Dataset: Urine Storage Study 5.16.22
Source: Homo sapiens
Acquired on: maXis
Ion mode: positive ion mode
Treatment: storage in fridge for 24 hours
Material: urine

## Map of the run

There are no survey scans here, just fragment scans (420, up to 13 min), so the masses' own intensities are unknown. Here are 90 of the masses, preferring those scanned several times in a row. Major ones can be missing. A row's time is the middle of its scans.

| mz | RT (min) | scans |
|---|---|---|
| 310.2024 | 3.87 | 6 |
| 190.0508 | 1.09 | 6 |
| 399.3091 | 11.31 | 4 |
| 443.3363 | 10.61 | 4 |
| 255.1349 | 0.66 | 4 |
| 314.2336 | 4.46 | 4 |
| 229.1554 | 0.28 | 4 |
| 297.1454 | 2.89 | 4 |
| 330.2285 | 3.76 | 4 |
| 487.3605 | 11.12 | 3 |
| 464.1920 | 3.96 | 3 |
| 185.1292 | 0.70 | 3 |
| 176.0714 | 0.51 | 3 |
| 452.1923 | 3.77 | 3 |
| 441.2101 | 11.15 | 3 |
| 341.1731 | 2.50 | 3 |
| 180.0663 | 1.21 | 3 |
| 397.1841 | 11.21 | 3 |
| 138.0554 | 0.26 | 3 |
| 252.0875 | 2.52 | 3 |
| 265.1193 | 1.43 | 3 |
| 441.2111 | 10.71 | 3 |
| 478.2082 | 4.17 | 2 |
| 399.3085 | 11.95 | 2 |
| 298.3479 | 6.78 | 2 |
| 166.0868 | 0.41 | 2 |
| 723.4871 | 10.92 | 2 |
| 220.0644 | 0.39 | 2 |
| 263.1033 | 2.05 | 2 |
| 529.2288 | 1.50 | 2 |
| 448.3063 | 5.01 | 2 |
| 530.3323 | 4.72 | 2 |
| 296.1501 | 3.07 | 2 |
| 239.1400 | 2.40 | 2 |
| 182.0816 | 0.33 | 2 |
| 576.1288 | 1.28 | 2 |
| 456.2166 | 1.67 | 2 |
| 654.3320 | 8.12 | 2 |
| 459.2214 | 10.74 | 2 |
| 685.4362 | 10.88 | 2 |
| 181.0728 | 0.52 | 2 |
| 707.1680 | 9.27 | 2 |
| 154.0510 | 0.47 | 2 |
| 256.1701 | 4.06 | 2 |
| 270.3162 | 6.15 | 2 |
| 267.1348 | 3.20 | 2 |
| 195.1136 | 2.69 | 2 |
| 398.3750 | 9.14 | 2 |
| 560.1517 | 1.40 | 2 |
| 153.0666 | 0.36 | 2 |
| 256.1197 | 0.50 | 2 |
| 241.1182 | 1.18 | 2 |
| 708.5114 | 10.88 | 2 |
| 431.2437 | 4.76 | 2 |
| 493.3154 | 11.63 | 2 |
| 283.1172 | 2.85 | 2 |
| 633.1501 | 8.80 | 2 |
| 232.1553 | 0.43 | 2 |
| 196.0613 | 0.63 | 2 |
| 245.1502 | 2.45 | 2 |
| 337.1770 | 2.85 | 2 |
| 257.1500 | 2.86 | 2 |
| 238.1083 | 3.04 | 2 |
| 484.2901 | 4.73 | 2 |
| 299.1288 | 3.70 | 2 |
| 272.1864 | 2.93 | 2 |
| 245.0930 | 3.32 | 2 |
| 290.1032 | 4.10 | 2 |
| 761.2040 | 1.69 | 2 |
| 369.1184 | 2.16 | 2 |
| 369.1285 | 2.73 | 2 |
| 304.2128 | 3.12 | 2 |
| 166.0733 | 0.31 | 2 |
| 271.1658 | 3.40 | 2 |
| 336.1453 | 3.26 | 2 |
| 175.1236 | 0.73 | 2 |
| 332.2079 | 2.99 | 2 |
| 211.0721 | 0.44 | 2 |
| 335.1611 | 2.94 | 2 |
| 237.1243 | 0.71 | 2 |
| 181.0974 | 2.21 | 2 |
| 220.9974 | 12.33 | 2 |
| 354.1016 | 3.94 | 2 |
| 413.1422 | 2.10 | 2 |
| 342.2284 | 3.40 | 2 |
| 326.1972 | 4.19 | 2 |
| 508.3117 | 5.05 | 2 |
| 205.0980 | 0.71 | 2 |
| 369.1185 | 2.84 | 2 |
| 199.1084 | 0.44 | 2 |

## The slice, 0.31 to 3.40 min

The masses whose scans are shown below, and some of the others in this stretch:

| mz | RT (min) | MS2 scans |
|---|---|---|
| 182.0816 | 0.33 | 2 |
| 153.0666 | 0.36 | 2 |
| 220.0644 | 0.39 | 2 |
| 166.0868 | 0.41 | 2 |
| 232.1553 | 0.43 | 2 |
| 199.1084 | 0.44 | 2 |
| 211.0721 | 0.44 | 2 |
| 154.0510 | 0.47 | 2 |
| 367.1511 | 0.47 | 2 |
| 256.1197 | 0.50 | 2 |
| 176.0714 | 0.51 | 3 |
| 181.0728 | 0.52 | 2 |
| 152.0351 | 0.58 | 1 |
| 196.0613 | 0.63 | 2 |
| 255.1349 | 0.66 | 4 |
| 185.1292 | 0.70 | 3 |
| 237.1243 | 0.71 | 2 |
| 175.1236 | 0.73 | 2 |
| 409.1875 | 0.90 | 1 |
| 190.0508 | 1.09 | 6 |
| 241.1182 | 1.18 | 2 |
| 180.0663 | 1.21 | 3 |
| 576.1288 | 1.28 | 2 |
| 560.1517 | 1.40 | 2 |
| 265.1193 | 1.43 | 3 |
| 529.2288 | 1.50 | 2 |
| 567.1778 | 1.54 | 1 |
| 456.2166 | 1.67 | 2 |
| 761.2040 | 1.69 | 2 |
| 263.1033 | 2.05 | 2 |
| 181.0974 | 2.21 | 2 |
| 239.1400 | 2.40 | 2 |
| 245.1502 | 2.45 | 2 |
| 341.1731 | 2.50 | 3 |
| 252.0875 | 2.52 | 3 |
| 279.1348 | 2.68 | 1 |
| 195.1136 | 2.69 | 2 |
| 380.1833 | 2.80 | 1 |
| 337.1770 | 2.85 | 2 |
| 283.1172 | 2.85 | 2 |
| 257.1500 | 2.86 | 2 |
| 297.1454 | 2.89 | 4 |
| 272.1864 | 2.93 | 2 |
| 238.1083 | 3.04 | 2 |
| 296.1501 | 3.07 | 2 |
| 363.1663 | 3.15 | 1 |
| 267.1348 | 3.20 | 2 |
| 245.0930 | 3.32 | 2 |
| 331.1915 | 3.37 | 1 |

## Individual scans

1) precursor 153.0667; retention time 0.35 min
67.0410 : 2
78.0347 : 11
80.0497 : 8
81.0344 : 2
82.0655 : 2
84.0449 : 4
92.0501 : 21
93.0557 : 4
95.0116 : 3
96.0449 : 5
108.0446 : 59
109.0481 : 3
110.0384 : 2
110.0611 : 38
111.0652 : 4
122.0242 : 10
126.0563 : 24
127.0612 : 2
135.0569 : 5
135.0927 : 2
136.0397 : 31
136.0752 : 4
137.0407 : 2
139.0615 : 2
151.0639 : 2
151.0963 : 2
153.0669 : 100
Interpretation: [M+H]+ of C7H8N2O2. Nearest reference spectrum N1-Methyl-2-pyridone-5-carboxamide, Cn1cc(C(=N)O)ccc1=O; the fit is partial, so an isomer is as likely.
Assigned peaks: m/z 136.0397 C7H6NO2+ loss of NH3; m/z 122.0242 C6H4NO2+ loss of CH5N; m/z 110.0611 C6H8NO+ loss of HNCO; m/z 108.0446 C6H6NO+ loss of CH3NO; m/z 92.0501 C6H6N+ loss of CH3NO2; m/z 84.0449 C4H6NO+ loss of C3H3NO; m/z 82.0655 C5H8N+ loss of C2HNO2; m/z 80.0497 C5H6N+ loss of C2H3NO2; m/z 78.0347 C5H4N+ loss of C2H5NO2

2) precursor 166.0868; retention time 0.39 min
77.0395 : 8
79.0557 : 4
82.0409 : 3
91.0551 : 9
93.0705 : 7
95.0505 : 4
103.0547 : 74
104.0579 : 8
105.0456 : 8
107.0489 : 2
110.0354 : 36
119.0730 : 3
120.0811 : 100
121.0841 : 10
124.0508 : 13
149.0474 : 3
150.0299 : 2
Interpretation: Phenylalanine, NC(Cc1ccccc1)C(=O)O; C9H11NO2, [M+H]+. No standard was run. Confidence 0.91.
Possible structures for C9H11NO2 [M+H]+ (probability): Phenylalanine, NC(Cc1ccccc1)C(=O)O: 0.91; not listed: 0.09
Assigned peaks: m/z 120.0811 C8H10N+ phenylalanine immonium; m/z 103.0547 C8H7+ loss of CH5NO2; m/z 93.0705 C7H9+ (piece *Cc1ccccc1); m/z 91.0551 C7H7+ benzyl/tropylium; m/z 77.0395 C6H5+ phenyl

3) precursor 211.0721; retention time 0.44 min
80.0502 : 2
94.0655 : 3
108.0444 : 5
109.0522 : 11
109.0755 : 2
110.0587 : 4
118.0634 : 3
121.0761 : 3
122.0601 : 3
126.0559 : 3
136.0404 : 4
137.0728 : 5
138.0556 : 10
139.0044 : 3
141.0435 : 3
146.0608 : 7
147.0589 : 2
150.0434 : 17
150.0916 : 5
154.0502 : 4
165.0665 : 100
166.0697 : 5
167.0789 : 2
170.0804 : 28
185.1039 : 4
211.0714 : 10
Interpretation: Likely formula C9H10N2O4 ([M+H]+, ion C9H11N2O4+). Confidence 0.80.
Possible structures for C9H10N2O4 [M+H]+ (probability): 2-[(1-methyl-6-oxopyridine-3-carbonyl)amino]acetic acid, Cn1cc(C(=O)NCC(=O)O)ccc1=O: 0.24; not listed: 0.76
Assigned peaks: m/z 211.0714 C9H11N2O4+ precursor; m/z 165.0665 C8H9N2O2+ loss of CH2O2; m/z 150.0434 C7H6N2O2+•; m/z 138.0556 C7H8NO2+ loss of C2H3NO2; m/z 136.0404 C7H6NO2+ loss of C2H5NO2; m/z 109.0522 C6H7NO+•; m/z 108.0444 C6H6NO+

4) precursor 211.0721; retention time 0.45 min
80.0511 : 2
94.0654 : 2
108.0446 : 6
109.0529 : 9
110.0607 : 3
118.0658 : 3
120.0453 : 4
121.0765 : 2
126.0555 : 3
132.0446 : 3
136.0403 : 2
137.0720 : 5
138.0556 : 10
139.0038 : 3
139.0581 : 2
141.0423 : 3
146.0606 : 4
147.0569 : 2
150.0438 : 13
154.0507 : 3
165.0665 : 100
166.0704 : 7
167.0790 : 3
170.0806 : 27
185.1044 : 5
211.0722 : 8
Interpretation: Likely formula C9H10N2O4 ([M+H]+, ion C9H11N2O4+). Confidence 0.81.
Possible structures for C9H10N2O4 [M+H]+ (probability): 2-[(1-methyl-6-oxopyridine-3-carbonyl)amino]acetic acid, Cn1cc(C(=O)NCC(=O)O)ccc1=O: 0.24; not listed: 0.76
Assigned peaks: m/z 211.0722 C9H11N2O4+ precursor; m/z 165.0665 C8H9N2O2+ loss of CH2O2; m/z 150.0438 C7H6N2O2+•; m/z 138.0556 C7H8NO2+ loss of C2H3NO2; m/z 137.0720 C7H9N2O+ loss of C2H2O3; m/z 108.0446 C6H6NO+

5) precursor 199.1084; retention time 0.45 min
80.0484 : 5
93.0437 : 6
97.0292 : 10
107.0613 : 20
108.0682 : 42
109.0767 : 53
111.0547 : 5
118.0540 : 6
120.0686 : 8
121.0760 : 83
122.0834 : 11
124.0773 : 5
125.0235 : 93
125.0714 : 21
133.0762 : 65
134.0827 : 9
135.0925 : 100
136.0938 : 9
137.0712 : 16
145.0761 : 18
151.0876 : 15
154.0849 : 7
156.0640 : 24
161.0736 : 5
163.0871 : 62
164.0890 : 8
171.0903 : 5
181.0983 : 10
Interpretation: Likely formula C9H14N2O3 ([M+H]+, ion C9H15N2O3+). Confidence 0.97.
Possible structures for C9H14N2O3 [M+H]+ (probability): 2-Methyl-3-(2',3',4'-trihydroxybutyl)pyrazine, Cc1nccnc1CC(O)C(O)CO: 0.36; 4-(6-methylpyrazin-2-yl)butane-1,2,3-triol, Cc1cncc(CC(O)C(O)CO)n1: 0.17; not listed: 0.47
Assigned peaks: m/z 181.0983 C9H13N2O2+ loss of H2O; m/z 163.0871 C9H11N2O+ loss of 2 H2O; m/z 151.0876 C8H11N2O+ loss of CH4O2; m/z 145.0761 C9H9N2+ loss of 3 H2O; m/z 137.0712 C7H9N2O+ loss of C2H6O2; m/z 135.0925 C8H11N2+ loss of CH2O2 + H2O; m/z 134.0827 C5H12NO3+ loss of C4H3N; m/z 133.0762 C8H9N2+; m/z 125.0714 C6H9N2O+ loss of C3H6O2; m/z 125.0235 C6H5O3+ loss of C3H10N2; m/z 122.0834 C7H10N2+•; m/z 121.0760 C7H9N2+ loss of C2H6O3; m/z 109.0767 C6H9N2+ loss of C3H6O3; m/z 108.0682 C6H8N2+•; m/z 107.0613 C6H7N2+ loss of C3H8O3; m/z 97.0292 C5H5O2+

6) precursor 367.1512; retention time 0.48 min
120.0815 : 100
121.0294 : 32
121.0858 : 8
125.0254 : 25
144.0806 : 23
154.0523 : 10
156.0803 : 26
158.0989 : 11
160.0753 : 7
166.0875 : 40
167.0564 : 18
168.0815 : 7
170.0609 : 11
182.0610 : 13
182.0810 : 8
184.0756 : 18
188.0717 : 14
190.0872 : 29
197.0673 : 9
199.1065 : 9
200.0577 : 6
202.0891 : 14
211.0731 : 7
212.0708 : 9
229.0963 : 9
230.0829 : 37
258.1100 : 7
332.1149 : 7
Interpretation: The ion is C17H23N2O7+. Confidence 0.95.
Possible structures for C17H22N2O7 [M+H]+ (probability): 1-beta-D-Glucopyranosyl-L-tryptophan, NC(Cc1cn(C2OC(CO)C(O)C(O)C2O)c2ccccc12)C(=O)O: 0.14; Tryptophan 2-C-mannoside, NC(Cc1c(C2OC(CO)C(O)C(O)C2O)[nH]c2ccccc12)C(=O)O: 0.06; not listed: 0.80
Assigned peaks: m/z 332.1149 C17H18NO6+ loss of H2O + NH3; m/z 230.0829 C13H12NO3+; m/z 211.0731 C9H11N2O4+; m/z 197.0673 C6H13O7+; m/z 190.0872 C11H12NO2+; m/z 188.0717 C11H10NO2+; m/z 184.0756 C12H10NO+; m/z 182.0810 C9H12NO3+; m/z 182.0610 C12H8NO+; m/z 170.0609 C11H8NO+; m/z 168.0815 C12H10N+; m/z 167.0564 C5H11O6+; m/z 166.0875 C9H12NO2+; m/z 144.0806 C10H10N+; m/z 121.0294 C7H5O2+; m/z 120.0815 C8H10N+

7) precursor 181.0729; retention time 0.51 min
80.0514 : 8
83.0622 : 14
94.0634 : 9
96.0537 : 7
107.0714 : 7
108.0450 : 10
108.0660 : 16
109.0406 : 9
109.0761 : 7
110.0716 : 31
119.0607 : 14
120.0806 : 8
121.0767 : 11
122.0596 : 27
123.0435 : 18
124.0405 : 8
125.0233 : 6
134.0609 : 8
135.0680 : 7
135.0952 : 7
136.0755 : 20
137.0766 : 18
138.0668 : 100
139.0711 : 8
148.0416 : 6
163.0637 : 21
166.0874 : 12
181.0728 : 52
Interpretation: Likely formula C7H8N4O2 ([M+H]+, ion C7H9N4O2+). Confidence 0.97.
Possible structures for C7H8N4O2 [M+H]+ (probability): Theobromine, Cn1cnc2c1c(=O)[nH]c(=O)n2C: 0.45; 1,3-dimethyl-7H-purine-2,8-dione, Cn1cc2[nH]c(=O)nc-2n(C)c1=O: 0.04; 3,7-dimethyl-9H-purine-6,8-dione, Cn1cnc(=O)c2c1[nH]c(=O)n2C: 0.04; not listed: 0.47
Assigned peaks: m/z 181.0728 C7H9N4O2+ precursor; m/z 138.0668 C6H8N3O+ loss of HNCO; m/z 136.0755 C6H8N4+•; m/z 135.0680 C6H7N4+ loss of CH2O2; m/z 124.0405 C6H6NO2+ loss of CH3N3; m/z 123.0435 C5H5N3O+•; m/z 110.0716 C5H8N3+ loss of C2HNO2; m/z 109.0761 C6H9N2+ loss of CN2O2; m/z 109.0406 C5H5N2O+ loss of C2H4N2O; m/z 108.0450 C6H6NO+ loss of CH3N3O

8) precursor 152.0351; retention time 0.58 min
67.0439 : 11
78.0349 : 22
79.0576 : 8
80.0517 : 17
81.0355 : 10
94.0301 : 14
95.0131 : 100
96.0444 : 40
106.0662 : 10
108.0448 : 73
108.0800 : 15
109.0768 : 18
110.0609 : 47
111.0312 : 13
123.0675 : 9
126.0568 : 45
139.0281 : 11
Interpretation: The ion is C7H6NO3+. Confidence 1.00.
Possible structures (probability): N-(2-furoyl)glycine, O=C(O)CNC(=O)c1ccco1 as [M+H-H2O]+: 0.21; cyanomethyl furan-3-carboxylate, N#CCOC(=O)c1ccoc1 as [M+H]+: 0.05; not listed: 0.74
Assigned peaks: m/z 111.0312 C5H5NO2+•; m/z 108.0448 C6H6NO+ loss of CO2; m/z 96.0444 C5H6NO+ loss of C2O2; m/z 95.0131 C5H3O2+ loss of C2H3NO; m/z 94.0301 C5H4NO+ loss of C2H2O2; m/z 78.0349 C5H4N+ loss of C2H2O3

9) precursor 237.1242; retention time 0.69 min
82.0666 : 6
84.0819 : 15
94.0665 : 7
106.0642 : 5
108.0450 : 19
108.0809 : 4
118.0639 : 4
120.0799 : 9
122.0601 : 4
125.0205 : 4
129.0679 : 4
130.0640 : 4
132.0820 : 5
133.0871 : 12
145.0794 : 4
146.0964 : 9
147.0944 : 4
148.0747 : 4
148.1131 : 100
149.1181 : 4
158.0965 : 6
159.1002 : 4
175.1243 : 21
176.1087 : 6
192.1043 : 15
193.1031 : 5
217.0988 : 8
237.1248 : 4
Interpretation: The ion is C12H17N2O3+. Confidence 0.99.
Assigned peaks: m/z 237.1248 C12H17N2O3+ precursor; m/z 176.1087 C11H14NO+ loss of CH3NO2; m/z 175.1243 C11H15N2+ loss of CH2O3; m/z 158.0965 C11H12N+ loss of CH5NO3; m/z 148.1131 C10H14N+ loss of C2H3NO3; m/z 146.0964 C10H12N+ loss of C2H5NO3; m/z 132.0820 C9H10N+; m/z 122.0601 C7H8NO+; m/z 108.0450 C6H6NO+; m/z 94.0665 C6H8N+; m/z 84.0819 C5H10N+

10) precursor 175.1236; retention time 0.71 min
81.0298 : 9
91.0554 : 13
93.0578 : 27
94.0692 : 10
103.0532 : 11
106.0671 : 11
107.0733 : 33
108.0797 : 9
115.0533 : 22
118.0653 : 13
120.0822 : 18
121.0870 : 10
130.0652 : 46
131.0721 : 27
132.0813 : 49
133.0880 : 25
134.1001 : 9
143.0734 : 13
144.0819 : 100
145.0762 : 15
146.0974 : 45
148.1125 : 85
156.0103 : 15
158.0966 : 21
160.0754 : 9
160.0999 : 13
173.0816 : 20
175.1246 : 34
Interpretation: The ion is C11H15N2+. Confidence 0.99.
Assigned peaks: m/z 175.1246 C11H15N2+ precursor; m/z 160.0999 C10H12N2+•; m/z 158.0966 C11H12N+ loss of NH3; m/z 148.1125 C10H14N+ loss of HCN; m/z 146.0974 C10H12N+ loss of CH3N; m/z 145.0762 C9H9N2+ loss of C2H6; m/z 144.0819 C10H10N+ loss of CH5N; m/z 143.0734 C10H9N+•; m/z 132.0813 C9H10N+ loss of C2H5N; m/z 130.0652 C9H8N+ loss of C2H7N; m/z 120.0822 C8H10N+ loss of C3H5N; m/z 118.0653 C8H8N+ loss of C3H7N; m/z 107.0733 C7H9N+•; m/z 93.0578 C6H7N+•; m/z 91.0554 C7H7+ loss of C4H8N2

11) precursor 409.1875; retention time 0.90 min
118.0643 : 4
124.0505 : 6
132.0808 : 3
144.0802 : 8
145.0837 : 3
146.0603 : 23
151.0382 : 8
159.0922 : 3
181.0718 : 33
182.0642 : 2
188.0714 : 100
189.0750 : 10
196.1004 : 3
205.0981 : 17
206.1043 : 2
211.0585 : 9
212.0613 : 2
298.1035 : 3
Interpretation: Tentatively Tryptophan, NC(Cc1c[nH]c2ccccc12)C(=O)O (C11H12N2O2, [2M+H]+). This ion alone may not settle the call. Confidence 0.58.
Assigned peaks: m/z 205.0981 C11H13N2O2+; m/z 188.0714 C11H10NO2+; m/z 181.0718 C7H9N4O2+; m/z 146.0603 C9H8NO+; m/z 124.0505 C5H6N3O+

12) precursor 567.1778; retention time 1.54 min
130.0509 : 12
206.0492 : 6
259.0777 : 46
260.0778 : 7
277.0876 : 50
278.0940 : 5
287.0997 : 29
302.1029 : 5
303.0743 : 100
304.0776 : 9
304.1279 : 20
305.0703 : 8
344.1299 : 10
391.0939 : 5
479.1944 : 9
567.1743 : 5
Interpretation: By mass alone: 130.0509 C5H8NO3+. Ranked ion formulas (unconfirmed): C32H27N2O8+, score 0.17.

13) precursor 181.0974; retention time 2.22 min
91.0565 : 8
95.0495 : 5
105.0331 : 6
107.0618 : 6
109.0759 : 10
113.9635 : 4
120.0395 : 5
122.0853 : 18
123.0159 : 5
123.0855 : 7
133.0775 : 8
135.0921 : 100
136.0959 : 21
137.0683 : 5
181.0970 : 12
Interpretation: Best ion formula, uncertain: C9H13N2O2+. The call may need more than this one scan. Confidence 0.83.
Assigned peaks: m/z 181.0970 C9H13N2O2+ precursor; m/z 135.0921 C8H11N2+ loss of CH2O2; m/z 133.0775 C8H9N2+ loss of CH4O2; m/z 122.0853 C7H10N2+•; m/z 109.0759 C6H9N2+ loss of C3H4O2; m/z 105.0331 C7H5O+ loss of C2H8N2O; m/z 95.0495 C6H7O+ loss of C3H6N2O

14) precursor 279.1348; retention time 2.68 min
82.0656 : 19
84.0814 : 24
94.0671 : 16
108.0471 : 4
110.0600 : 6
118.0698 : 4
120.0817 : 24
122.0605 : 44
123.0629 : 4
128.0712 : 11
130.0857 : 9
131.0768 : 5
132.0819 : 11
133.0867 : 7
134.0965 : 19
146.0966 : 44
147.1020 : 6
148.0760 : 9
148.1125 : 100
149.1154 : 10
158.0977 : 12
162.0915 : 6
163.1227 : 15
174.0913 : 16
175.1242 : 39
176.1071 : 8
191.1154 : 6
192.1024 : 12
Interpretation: The ion is C14H19N2O4+. This ion alone may not settle the call. Confidence 0.93.
Assigned peaks: m/z 192.1024 C11H14NO2+ loss of C3H5NO2; m/z 176.1071 C11H14NO+; m/z 175.1242 C11H15N2+; m/z 174.0913 C11H12NO+; m/z 163.1227 C10H15N2+; m/z 162.0915 C10H12NO+; m/z 158.0977 C11H12N+; m/z 148.1125 C10H14N+; m/z 148.0760 C9H10NO+; m/z 146.0966 C10H12N+; m/z 134.0965 C9H12N+; m/z 132.0819 C9H10N+; m/z 128.0712 C6H10NO2+; m/z 122.0605 C7H8NO+; m/z 120.0817 C8H10N+; m/z 110.0600 C6H8NO+; m/z 84.0814 C5H10N+; m/z 82.0656 C5H8N+

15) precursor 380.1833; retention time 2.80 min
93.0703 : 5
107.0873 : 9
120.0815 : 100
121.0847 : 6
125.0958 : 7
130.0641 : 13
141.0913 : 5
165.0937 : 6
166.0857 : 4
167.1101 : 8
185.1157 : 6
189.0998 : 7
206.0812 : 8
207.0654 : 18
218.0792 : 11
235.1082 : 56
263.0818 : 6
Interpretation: By mass alone: 120.0815 C8H10N+. Possible markers: 120.0815 (phenylalanine immonium). Ranked ion formulas (unconfirmed): C18H26N3O6+, score 0.41.

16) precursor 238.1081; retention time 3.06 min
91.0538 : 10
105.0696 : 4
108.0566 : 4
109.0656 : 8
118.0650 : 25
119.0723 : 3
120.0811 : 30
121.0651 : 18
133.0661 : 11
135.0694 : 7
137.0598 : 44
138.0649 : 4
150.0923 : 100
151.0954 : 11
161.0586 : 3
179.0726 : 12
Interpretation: Likely formula C12H15NO4 ([M+H]+, ion C12H16NO4+). Confidence 1.00. Class: Carboxylic acids and derivatives.
Assigned peaks: m/z 150.0923 C9H12NO+ loss of C3H4O3; m/z 137.0598 C8H9O2+; m/z 133.0661 C9H9O+; m/z 121.0651 C8H9O+; m/z 120.0811 C8H10N+; m/z 118.0650 C8H8N+; m/z 109.0656 C7H9O+; m/z 105.0696 C8H9+; m/z 91.0538 C7H7+

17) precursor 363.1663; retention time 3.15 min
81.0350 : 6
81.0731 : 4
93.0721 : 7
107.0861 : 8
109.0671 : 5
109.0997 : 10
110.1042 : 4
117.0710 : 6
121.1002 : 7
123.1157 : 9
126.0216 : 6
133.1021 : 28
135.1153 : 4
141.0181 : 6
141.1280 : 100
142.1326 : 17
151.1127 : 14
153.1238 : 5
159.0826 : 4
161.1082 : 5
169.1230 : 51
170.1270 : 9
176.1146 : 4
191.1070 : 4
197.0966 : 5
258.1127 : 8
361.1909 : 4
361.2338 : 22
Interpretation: Best ion formula, uncertain: C16H27O9+. This ion alone may not settle the call. Confidence 0.87.
Assigned peaks: m/z 197.0966 C14H13O+; m/z 191.1070 C12H15O2+; m/z 169.1230 C10H17O2+; m/z 151.1127 C10H15O+; m/z 141.1280 C9H17O+; m/z 141.0181 C6H5O4+; m/z 133.1021 C10H13+; m/z 117.0710 C9H9+; m/z 107.0861 C8H11+

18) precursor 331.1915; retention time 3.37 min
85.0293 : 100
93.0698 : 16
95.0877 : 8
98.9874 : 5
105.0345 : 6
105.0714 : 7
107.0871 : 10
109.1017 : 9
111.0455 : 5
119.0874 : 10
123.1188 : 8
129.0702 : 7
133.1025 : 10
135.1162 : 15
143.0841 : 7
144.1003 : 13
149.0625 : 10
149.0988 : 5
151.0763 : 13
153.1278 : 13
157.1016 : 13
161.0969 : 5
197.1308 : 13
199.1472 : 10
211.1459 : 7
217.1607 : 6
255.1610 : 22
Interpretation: The ion is C20H27O4+. Confidence 0.99.
Assigned peaks: m/z 255.1610 C14H23O4+ loss of C6H4; m/z 161.0969 C11H13O+; m/z 157.1016 C12H13+; m/z 153.1278 C10H17O+; m/z 151.0763 C9H11O2+; m/z 133.1025 C10H13+; m/z 129.0702 C10H9+; m/z 109.1017 C8H13+; m/z 105.0345 C7H5O+; m/z 93.0698 C7H9+; m/z 85.0293 C4H5O2+

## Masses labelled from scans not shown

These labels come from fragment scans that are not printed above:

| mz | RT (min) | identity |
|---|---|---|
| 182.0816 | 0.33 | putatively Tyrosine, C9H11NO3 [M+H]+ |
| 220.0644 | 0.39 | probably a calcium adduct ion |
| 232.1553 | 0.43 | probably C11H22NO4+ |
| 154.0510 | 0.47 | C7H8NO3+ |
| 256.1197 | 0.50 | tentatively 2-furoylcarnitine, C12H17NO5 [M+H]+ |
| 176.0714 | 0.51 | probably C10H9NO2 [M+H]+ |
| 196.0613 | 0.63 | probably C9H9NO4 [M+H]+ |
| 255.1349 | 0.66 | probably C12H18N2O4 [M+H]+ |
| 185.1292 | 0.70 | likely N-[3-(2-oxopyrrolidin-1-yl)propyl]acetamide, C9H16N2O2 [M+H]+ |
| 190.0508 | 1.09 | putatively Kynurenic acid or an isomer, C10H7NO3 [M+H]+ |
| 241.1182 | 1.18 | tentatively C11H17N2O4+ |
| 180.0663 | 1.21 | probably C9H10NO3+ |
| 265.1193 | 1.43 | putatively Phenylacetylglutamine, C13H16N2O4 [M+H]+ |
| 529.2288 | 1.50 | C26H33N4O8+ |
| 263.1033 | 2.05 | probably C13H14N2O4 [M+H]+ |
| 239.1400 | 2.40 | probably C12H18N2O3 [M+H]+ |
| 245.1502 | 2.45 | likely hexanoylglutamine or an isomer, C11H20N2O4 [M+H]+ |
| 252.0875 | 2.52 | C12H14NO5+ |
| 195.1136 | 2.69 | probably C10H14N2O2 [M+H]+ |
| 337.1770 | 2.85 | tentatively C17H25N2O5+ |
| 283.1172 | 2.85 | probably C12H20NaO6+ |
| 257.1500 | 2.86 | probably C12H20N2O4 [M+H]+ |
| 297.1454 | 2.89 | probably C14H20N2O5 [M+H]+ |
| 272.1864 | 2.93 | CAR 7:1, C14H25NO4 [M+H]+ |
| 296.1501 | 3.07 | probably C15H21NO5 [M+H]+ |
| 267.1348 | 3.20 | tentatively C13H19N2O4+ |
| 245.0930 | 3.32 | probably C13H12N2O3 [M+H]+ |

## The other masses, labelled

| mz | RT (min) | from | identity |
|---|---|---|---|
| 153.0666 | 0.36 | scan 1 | tentatively N1-Methyl-2-pyridone-5-carboxamide or an isomer, C7H8N2O2 [M+H]+ |
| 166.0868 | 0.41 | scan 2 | Phenylalanine, C9H11NO2 [M+H]+ |
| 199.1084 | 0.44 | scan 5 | probably C9H14N2O3 [M+H]+ |
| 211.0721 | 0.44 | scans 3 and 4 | probably C9H10N2O4 [M+H]+ |
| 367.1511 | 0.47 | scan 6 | C17H23N2O7+ |
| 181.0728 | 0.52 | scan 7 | probably C7H8N4O2 [M+H]+ |
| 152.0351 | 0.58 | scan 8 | C7H6NO3+ |
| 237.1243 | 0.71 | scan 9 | C12H17N2O3+ |
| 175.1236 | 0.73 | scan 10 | C11H15N2+ |
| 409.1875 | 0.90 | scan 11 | tentatively Tryptophan, C11H12N2O2 [2M+H]+ |
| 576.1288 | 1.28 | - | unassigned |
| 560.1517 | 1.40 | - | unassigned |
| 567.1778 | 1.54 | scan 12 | unassigned |
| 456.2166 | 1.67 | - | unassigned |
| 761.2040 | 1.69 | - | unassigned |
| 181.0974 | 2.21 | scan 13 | tentatively C9H13N2O2+ |
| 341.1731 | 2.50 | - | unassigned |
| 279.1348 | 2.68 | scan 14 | probably C14H19N2O4+ |
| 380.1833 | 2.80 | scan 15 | unassigned |
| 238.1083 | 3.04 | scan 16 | probably C12H15NO4 [M+H]+ |
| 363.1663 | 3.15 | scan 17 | tentatively C16H27O9+ |
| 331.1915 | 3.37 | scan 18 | C20H27O4+ |